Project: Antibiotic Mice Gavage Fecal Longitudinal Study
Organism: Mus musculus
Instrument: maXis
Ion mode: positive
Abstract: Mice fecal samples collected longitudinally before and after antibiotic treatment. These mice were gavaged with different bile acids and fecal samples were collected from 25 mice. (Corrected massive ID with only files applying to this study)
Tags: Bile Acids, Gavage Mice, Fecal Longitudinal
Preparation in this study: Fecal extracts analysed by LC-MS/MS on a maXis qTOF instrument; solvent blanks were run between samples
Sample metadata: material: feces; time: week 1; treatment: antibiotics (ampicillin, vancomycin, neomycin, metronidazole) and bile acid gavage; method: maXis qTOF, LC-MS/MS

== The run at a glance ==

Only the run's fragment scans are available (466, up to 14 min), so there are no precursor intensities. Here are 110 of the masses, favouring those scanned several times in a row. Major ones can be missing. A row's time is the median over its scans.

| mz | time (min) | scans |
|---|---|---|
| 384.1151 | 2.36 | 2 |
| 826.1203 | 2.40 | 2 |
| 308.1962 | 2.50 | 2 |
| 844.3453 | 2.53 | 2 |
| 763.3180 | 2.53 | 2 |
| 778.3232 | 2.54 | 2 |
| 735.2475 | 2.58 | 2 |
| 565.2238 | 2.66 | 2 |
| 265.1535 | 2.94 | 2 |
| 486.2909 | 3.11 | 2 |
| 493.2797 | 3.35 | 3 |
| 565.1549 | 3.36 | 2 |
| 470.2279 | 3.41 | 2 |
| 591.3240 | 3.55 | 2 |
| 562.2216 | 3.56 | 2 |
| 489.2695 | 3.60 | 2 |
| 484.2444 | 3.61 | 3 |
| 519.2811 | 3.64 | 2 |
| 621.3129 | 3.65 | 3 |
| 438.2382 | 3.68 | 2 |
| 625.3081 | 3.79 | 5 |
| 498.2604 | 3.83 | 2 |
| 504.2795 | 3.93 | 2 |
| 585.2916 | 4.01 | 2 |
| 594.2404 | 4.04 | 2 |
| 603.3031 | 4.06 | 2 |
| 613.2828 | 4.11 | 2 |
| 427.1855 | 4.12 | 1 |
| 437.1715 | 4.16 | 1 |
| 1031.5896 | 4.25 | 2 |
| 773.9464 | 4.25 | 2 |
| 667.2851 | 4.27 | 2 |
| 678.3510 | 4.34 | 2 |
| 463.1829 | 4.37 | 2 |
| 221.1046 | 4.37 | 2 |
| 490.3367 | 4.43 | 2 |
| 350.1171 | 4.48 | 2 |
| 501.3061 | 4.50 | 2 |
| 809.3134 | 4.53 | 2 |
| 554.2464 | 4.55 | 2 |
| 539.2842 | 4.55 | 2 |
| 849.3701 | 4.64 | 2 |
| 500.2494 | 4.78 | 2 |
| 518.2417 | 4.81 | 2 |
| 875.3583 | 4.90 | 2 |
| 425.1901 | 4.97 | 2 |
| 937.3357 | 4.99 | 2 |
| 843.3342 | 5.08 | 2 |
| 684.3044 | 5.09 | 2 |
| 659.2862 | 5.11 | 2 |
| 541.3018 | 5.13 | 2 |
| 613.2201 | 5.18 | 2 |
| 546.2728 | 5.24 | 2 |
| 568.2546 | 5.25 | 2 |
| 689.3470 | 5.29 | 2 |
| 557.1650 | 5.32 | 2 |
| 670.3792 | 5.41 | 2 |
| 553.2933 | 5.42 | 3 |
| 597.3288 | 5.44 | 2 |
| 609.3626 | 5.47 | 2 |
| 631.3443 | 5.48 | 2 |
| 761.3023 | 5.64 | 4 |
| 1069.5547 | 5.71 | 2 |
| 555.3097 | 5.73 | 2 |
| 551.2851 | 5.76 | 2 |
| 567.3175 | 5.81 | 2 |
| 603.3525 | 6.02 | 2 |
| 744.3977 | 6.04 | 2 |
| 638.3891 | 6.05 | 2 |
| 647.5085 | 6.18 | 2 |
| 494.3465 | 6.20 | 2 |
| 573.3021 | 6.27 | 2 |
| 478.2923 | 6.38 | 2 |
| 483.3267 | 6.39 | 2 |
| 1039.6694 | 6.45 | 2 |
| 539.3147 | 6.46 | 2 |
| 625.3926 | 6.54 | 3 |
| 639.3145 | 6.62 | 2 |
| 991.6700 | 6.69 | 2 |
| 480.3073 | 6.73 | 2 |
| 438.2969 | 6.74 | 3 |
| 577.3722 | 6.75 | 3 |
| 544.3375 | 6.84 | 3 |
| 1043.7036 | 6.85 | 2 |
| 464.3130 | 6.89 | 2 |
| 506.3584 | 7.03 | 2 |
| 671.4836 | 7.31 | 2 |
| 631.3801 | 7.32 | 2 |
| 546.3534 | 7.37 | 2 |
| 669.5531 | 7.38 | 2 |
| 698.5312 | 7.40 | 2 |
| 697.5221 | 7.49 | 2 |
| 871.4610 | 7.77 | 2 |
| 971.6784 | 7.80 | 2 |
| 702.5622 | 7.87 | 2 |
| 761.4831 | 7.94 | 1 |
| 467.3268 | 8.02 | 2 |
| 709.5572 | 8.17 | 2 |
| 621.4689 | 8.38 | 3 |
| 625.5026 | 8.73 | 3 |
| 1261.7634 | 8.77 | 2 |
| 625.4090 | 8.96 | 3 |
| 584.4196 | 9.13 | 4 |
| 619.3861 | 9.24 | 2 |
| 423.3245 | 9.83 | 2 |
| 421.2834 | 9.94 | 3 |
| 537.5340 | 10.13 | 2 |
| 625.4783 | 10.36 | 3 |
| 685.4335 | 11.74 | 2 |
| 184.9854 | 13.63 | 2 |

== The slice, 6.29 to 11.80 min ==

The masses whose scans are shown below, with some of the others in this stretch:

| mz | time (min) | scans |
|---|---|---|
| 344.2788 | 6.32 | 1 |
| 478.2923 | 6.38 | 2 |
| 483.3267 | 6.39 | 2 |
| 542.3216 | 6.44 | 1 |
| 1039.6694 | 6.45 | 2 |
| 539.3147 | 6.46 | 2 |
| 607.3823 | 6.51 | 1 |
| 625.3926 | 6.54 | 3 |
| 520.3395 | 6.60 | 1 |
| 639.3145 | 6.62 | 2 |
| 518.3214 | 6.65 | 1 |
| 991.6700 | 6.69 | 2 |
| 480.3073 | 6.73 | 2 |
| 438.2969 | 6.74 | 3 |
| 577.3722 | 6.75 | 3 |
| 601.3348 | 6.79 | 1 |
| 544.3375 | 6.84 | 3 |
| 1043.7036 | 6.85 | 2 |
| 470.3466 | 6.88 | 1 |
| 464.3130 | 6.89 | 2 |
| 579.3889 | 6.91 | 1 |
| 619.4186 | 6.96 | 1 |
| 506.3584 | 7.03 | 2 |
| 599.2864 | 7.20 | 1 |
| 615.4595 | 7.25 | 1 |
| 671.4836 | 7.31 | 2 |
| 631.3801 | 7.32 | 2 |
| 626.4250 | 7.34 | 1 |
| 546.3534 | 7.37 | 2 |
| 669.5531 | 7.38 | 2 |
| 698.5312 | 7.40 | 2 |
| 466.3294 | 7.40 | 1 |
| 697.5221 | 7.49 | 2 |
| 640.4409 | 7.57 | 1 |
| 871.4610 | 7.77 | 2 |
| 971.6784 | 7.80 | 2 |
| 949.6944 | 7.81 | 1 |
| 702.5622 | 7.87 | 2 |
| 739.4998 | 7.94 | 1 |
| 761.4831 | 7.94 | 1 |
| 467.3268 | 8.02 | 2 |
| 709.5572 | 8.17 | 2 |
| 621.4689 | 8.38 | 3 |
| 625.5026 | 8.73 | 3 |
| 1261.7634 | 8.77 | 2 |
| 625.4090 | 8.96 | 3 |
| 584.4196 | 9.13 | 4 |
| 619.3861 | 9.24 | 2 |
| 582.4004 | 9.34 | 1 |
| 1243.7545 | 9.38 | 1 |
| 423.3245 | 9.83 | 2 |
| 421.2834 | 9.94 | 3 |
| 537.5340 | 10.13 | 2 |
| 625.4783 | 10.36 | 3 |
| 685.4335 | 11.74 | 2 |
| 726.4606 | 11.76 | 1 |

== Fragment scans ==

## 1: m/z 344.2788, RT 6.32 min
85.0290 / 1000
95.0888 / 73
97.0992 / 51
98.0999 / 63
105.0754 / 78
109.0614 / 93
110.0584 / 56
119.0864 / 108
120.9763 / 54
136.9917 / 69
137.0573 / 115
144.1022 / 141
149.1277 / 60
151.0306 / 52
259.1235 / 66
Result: Ion formula C19H38NO4+; adduct and structure open. Estimated probability 0.99.
Peak formulas, by exact mass:
  85.0290 = C4H5O2+
  144.1022 = C7H14NO2+

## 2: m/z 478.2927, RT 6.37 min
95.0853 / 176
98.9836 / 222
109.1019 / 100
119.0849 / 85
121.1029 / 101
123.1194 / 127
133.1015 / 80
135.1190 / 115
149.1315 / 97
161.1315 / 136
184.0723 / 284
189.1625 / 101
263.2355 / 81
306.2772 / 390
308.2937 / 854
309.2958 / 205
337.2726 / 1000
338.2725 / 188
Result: Ion formula C23H45NO7P+; adduct and structure open. Estimated probability 1.00.
Peak formulas, by exact mass:
  95.0853 = C7H11+
  98.9836 = H4O4P+
  119.0849 = C9H11+
  133.1015 = C10H13+
  149.1315 = C11H17+
  161.1315 = C12H17+
  184.0723 = C5H15NO4P+
  189.1625 = C14H21+
  263.2355 = C18H31O+
  306.2772 = C20H36NO+
  308.2937 = C20H38NO+
  337.2726 = C21H37O3+

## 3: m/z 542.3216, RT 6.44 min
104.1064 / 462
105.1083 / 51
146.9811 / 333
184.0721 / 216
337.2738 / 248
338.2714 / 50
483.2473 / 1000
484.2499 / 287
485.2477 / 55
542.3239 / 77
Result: Ion C26H50NNaO7P+, likely [M+Na]+ of C26H50NO7P; structure open. Estimated probability 0.98.
Peak formulas, by exact mass:
  104.1064 = C5H14NO+
  146.9811 = C2H5NaO4P+
  337.2738 = C21H37O3+
  483.2473 = C23H41NaO7P+ (C3H9N lost)
  542.3239 = precursor

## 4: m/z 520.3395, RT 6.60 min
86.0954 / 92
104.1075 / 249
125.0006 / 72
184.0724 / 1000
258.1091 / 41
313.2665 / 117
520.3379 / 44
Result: Level 3: LPC 18:2 | C26H50NO7P | [M+H]+. Double-bond position and branching are not determined.
Peak formulas, by exact mass:
  86.0954 = C5H12N+
  104.1075 = C5H14NO+
  184.0724 = C5H15NO4P+
  258.1091 = C8H21NO6P+
  520.3379 = precursor

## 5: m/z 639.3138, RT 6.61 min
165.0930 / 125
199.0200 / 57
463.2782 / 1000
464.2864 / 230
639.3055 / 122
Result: Ion C34H48NaO10+, likely [M+Na]+ of C34H48O10; structure open. Estimated probability 0.93.
Peak formulas, by exact mass:
  199.0200 = C6H8NaO6+
  463.2782 = C28H40NaO4+
  464.2864 = C28H41NaO4+•
  639.3055 = precursor

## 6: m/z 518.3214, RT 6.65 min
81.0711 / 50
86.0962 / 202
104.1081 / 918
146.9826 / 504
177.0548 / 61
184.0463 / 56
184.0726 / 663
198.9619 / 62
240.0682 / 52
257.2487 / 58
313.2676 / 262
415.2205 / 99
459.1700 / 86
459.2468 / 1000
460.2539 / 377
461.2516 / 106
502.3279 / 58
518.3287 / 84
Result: A weak lead: LPC 16:0, C24H50NO7P, [M+Na]+. Estimated probability 0.68.
Peak formulas, by exact mass:
  86.0962 = C5H12N+
  146.9826 = C4H4O4P+
  177.0548 = C10H9O3+
  415.2205 = C19H37NaO6P+
  459.2468 = C21H41NaO7P+ (C3H9N lost)

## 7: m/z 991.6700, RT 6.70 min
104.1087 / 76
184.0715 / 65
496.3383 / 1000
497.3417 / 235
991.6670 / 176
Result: Elutes with scan 6, and together they fit one molecule, C24H50NO7P, as [M+Na]+ there and [2M+H]+ here. So this ion is probably C48H101N2O14P2+.
Peak formulas, by exact mass:
  184.0715 = C5H15NO4P+
  991.6670 = precursor

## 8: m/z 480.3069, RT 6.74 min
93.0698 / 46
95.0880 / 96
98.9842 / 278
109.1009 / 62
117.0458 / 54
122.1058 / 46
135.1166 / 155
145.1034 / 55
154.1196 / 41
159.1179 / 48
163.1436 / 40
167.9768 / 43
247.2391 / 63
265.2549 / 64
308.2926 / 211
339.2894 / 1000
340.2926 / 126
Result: Lipid: LPE 18:1 (C23H46NO7P, [M+H]+).
Peak formulas, by exact mass:
  93.0698 = C7H9+
  98.9842 = H4O4P+
  109.1009 = C8H13+
  135.1166 = C10H15+
  308.2926 = C20H38NO+
  339.2894 = C21H39O3+

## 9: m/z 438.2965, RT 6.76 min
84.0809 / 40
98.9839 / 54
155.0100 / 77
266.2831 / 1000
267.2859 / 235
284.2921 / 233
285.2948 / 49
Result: [M+H]+ of C21H44NO6P. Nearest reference: LPE O-16:1; the fit is partial.
Peak formulas, by exact mass:
  84.0809 = C5H10N+
  98.9839 = H4O4P+
  155.0100 = C3H8O5P+
  266.2831 = C18H36N+
  284.2921 = C18H38NO+

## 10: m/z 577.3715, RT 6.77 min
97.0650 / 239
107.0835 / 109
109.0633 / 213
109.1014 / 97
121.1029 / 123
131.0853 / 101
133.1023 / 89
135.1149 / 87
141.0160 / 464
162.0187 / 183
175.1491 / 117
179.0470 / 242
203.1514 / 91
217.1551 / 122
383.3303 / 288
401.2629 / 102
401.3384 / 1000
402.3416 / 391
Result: Ion formula C33H53O8+; adduct and structure open. This scan alone may not settle the call.

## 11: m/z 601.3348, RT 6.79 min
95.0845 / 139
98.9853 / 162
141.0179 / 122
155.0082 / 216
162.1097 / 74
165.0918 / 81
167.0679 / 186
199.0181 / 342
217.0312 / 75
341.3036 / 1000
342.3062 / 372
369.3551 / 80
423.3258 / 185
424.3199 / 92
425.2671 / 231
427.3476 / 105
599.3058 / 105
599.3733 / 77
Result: Small ions: 95.0845 C7H11+.

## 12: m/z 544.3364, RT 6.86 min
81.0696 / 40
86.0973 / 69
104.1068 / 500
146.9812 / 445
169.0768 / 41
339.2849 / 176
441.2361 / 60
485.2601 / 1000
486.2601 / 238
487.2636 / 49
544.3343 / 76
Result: Level 3: C26H52NO7P | [M+Na]+ | LPC 18:1 or isomer. Double-bond position and branching are not determined.
Peak formulas, by exact mass:
  81.0696 = C6H9+
  104.1068 = C5H14NO+
  146.9812 = C2H5NaO4P+
  339.2849 = C19H40NaO3+
  441.2361 = C21H39NaO6P+
  485.2601 = C23H43NaO7P+ (C3H9N lost)
  544.3343 = precursor

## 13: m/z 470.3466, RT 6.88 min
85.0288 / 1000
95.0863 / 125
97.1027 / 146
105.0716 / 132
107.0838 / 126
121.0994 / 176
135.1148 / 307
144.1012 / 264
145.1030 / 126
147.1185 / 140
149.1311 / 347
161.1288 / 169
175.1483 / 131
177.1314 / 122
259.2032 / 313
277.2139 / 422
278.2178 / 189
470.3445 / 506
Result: acylcarnitine; CAR 19:2;O2; C26H47NO6; [M+H]+.
Peak formulas, by exact mass:
  85.0288 = C4H5O2+
  144.1012 = C7H14NO2+
  149.1311 = C11H17+
  175.1483 = C13H19+
  277.2139 = C18H29O2+
  470.3445 = precursor

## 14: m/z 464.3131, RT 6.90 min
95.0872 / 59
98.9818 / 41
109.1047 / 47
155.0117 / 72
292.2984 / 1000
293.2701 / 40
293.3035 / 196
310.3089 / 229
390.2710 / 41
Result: Ion C23H47NO6P+, likely [M+H]+ of C23H46NO6P; structure open. Estimated probability 0.96.
Peak formulas, by exact mass:
  292.2984 = C20H38N+
  310.3089 = C20H40NO+
Possible structures for C23H46NO6P [M+H]+ (probability):
  CCCCCC=CCC=CCCCCCCCCNCCOP(=O)(O)OCC(O)CO (in silico) (0.14)
  not listed (0.86)

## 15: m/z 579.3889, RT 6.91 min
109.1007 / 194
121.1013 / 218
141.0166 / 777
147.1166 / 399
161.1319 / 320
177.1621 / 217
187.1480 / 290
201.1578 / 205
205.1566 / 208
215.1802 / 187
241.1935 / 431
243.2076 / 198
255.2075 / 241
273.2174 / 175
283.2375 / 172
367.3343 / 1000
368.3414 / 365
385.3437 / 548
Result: Ion formula C33H55O8+; adduct and structure open. Estimated probability 0.99.
Peak formulas, by exact mass:
  109.1007 = C8H13+
  121.1013 = C9H13+
  141.0166 = C6H5O4+
  147.1166 = C11H15+
  161.1319 = C12H17+
  177.1621 = C13H21+
  187.1480 = C14H19+
  205.1566 = C14H21O+
  241.1935 = C18H25+
  367.3343 = C27H43+
  368.3414 = C27H44+•
  385.3437 = C27H45O+

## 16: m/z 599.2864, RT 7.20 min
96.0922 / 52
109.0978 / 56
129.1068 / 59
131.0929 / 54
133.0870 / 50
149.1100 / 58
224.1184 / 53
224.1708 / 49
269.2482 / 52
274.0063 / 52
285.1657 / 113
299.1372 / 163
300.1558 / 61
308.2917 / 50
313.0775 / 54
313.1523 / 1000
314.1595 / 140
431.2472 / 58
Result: Ion C34H39N4O6+, likely [M+H]+ of C34H38N4O6; structure open. Estimated probability 0.87. Likely class: Tetrapyrroles and derivatives. This scan alone may not settle the call.
Peak formulas, by exact mass:
  131.0929 = C4H11N4O+
  285.1657 = C13H23N3O4+•
  299.1372 = C17H19N2O3+
  313.1523 = C18H21N2O3+
  314.1595 = C15H24NO6+
  431.2472 = C31H31N2+
Possible structures for C34H38N4O6 [M+H]+ (probability):
  C=CC1=C(C)C(=O)NC1=Cc1[nH]c(C(C)c2[nH]c(C=C3NC(=O)C(C)=C3C=C)c(C)c2CCC(=O)O)c(CCC(=O)O)c1C (0.06)
  C=CC1=C(C)C(=Cc2[nH]c(Cc3[nH]c(C=C4NC(=O)C(C)=C4C=C)c(C)c3CCC(=O)O)c(CCC(=O)OC)c2C)NC1=O (0.04)
  C=CC1=C(C)C(=Cc2[nH]c(Cc3[nH]c(C=C4NC(=O)C(C)=C4C=C)c(C)c3CCC(=O)OC)c(CCC(=O)O)c2C)NC1=O (0.04)
  C=CC1=C(C)C(=O)NC1=Cc1[nH]c(Cc2[nH]c(C=C3NC(=O)C(C)=C3C=C)c(C)c2CCC(=O)OC)c(CCC(=O)O)c1C (0.03)
  not listed (0.83)

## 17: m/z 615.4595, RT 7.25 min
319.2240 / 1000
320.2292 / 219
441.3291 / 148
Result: Ion formula probably C36H64NaO6+. Estimated probability 0.86.

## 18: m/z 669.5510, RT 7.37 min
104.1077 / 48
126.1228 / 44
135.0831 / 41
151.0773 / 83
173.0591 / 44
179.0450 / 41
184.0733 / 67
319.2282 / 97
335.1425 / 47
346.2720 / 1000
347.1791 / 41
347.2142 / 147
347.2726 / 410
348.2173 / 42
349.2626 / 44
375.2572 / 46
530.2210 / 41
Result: Ion formula probably C40H74N2NaO4+. Estimated probability 0.88.
Peak formulas, by exact mass:
  173.0591 = C11H9O2+
  349.2626 = C24H33N2+

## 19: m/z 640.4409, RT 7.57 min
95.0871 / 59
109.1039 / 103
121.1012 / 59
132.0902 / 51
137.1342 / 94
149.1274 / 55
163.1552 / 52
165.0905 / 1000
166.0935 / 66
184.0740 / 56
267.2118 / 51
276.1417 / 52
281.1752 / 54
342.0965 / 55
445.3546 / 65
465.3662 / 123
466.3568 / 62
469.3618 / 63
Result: Ion C35H62NO9+, likely [M+NH4]+ of C35H58O9; structure open. Estimated probability 0.77.
Peak formulas, by exact mass:
  121.1012 = C9H13+
  165.0905 = C10H13O2+
  276.1417 = C12H22NO6+
  281.1752 = C16H25O4+

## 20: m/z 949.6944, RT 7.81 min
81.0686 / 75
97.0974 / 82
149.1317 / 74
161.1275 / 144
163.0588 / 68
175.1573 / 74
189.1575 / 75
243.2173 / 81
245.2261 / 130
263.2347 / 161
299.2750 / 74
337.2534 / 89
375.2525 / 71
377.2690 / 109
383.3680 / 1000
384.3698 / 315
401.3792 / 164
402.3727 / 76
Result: Small ions: 149.1317 C11H17+.

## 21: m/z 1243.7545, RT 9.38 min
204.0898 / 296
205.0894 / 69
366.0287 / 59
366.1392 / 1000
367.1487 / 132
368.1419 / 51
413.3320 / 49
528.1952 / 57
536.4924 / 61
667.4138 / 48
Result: Ion formula probably C60H111N2O24+. This scan alone may not settle the call. Estimated probability 0.69.
Peak formulas, by exact mass:
  204.0898 = C11H12N2O2+•
  366.0287 = C11H12NO13+
  366.1392 = C14H24NO10+
Possible structures for C60H110N2O24 [M+H]+ (probability):
  GA1 t18:0/16:1, CCCCCCCCCC=CCCCCC(=O)NC(COC1OC(CO)C(OC2OC(CO)C(OC3OC(CO)C(O)C(OC4OC(CO)C(O)C(O)C4O)C3NC(C)=O)C(O)C2O)C(O)C1O)C(O)C(O)CCCCCCCCCCCCCC (0.11)
  Gb4Cer t18:0/16:1, CCCCCCC=CCCCCCCCC(=O)NC(COC1OC(CO)C(OC2OC(CO)C(OC3OC(CO)C(O)C(OC4OC(CO)C(O)C(O)C4NC(C)=O)C3O)C(O)C2O)C(O)C1O)C(O)C(O)CCCCCCCCCCCCCC (0.07)
  iGb4Cer t18:0/16:1, CCCCCCC=CCCCCCCCC(=O)NC(COC1OC(CO)C(OC2OC(CO)C(O)C(OC3OC(CO)C(O)C(OC4OC(CO)C(O)C(O)C4NC(C)=O)C3O)C2O)C(O)C1O)C(O)C(O)CCCCCCCCCCCCCC (0.03)
  not listed (0.79)

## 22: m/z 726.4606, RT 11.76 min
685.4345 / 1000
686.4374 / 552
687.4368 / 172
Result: Ranked ion formulas (unconfirmed): C35H68NO14+ 0.10.

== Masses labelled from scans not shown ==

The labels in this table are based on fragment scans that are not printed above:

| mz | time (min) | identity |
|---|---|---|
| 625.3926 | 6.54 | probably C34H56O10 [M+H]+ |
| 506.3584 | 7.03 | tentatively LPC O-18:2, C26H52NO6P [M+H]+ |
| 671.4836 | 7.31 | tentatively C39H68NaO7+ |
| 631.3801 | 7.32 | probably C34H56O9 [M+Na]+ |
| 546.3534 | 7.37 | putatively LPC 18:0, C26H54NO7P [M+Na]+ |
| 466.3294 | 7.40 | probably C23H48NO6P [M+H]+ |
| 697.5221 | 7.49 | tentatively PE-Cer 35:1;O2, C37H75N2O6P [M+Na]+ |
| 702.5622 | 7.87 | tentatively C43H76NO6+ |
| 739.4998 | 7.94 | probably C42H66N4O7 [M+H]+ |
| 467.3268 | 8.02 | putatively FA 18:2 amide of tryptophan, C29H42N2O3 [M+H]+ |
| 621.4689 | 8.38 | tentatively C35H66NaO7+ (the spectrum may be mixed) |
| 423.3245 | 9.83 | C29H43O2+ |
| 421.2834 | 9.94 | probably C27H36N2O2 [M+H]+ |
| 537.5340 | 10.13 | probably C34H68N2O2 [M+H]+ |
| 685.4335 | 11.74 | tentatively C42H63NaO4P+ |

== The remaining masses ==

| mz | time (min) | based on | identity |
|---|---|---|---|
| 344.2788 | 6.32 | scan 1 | C19H38NO4+ |
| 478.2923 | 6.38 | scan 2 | C23H45NO7P+ |
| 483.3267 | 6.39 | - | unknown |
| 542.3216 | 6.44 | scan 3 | probably C26H50NO7P [M+Na]+ |
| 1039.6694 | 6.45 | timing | probably [2M+H]+ of the molecule that gives 542.3216 (C26H50NO7P) |
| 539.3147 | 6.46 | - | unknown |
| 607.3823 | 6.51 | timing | probably [M+H-H2O]+ of the molecule that gives 625.3926 (C34H56O10) |
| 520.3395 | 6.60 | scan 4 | LPC 18:2, C26H50NO7P [M+H]+ |
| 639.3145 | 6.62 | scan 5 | probably C34H48O10 [M+Na]+ |
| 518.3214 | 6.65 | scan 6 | tentatively LPC 16:0, C24H50NO7P [M+Na]+ |
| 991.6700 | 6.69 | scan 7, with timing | probably [2M+H]+ of the molecule that gives 518.3214 (tentatively LPC 16:0) |
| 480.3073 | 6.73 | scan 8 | LPE 18:1, C23H46NO7P [M+H]+ |
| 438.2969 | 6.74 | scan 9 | tentatively LPE O-16:1 or an isomer, C21H44NO6P [M+H]+ |
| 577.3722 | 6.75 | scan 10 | probably C33H53O8+ |
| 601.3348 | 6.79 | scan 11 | unknown |
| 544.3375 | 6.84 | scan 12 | tentatively LPC 18:1 or an isomer, C26H52NO7P [M+Na]+ |
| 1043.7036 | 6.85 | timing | probably [2M+H]+ of the molecule that gives 544.3375 (tentatively LPC 18:1 or an isomer) |
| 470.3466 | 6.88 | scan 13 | CAR 19:2;O2, C26H47NO6 [M+H]+ |
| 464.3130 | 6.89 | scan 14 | probably C23H46NO6P [M+H]+ |
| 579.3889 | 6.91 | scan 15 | C33H55O8+ |
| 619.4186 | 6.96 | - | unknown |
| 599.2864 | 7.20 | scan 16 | probably C34H38N4O6 [M+H]+ |
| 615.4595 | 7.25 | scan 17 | tentatively C36H64NaO6+ |
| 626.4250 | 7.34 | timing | probably [M+NH4]+ of the molecule that gives 631.3801 (C34H56O9) |
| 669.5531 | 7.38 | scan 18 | tentatively C40H74N2NaO4+ |
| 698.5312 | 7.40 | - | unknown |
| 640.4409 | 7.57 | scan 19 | probably C35H58O9 [M+NH4]+ |
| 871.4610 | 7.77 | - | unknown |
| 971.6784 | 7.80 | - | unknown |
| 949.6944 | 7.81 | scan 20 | unknown |
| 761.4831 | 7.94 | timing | probably [M+Na]+ of the molecule that gives 739.4998 (C42H66N4O7) |
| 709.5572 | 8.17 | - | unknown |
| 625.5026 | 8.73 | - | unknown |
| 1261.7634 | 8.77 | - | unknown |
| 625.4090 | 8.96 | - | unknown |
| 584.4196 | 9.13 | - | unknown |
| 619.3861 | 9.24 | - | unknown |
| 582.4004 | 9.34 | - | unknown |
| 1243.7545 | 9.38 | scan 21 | tentatively C60H111N2O24+ |
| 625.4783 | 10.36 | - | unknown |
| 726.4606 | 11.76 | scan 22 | unknown |

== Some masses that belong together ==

- At 6.44 min, 2 masses probably come from one molecule, C26H50NO7P: 542.3216 [M+Na]+ and 1039.6694 [2M+H]+.
- At 6.54 min, 2 masses probably come from one molecule, C34H56O10: 625.3926 [M+H]+ and 607.3823 [M+H-H2O]+.
- At 6.65 min, 2 masses probably come from one molecule, tentatively LPC 16:0 (C24H50NO7P): 518.3214 [M+Na]+ and 991.6700 [2M+H]+.
- At 6.84 min, 2 masses probably come from one molecule, tentatively LPC 18:1 or an isomer (C26H52NO7P): 544.3375 [M+Na]+ and 1043.7036 [2M+H]+.
- At 7.32 min, 2 masses probably come from one molecule, C34H56O9: 631.3801 [M+Na]+ and 626.4250 [M+NH4]+.
- At 7.94 min, 2 masses probably come from one molecule, C42H66N4O7: 739.4998 [M+H]+ and 761.4831 [M+Na]+.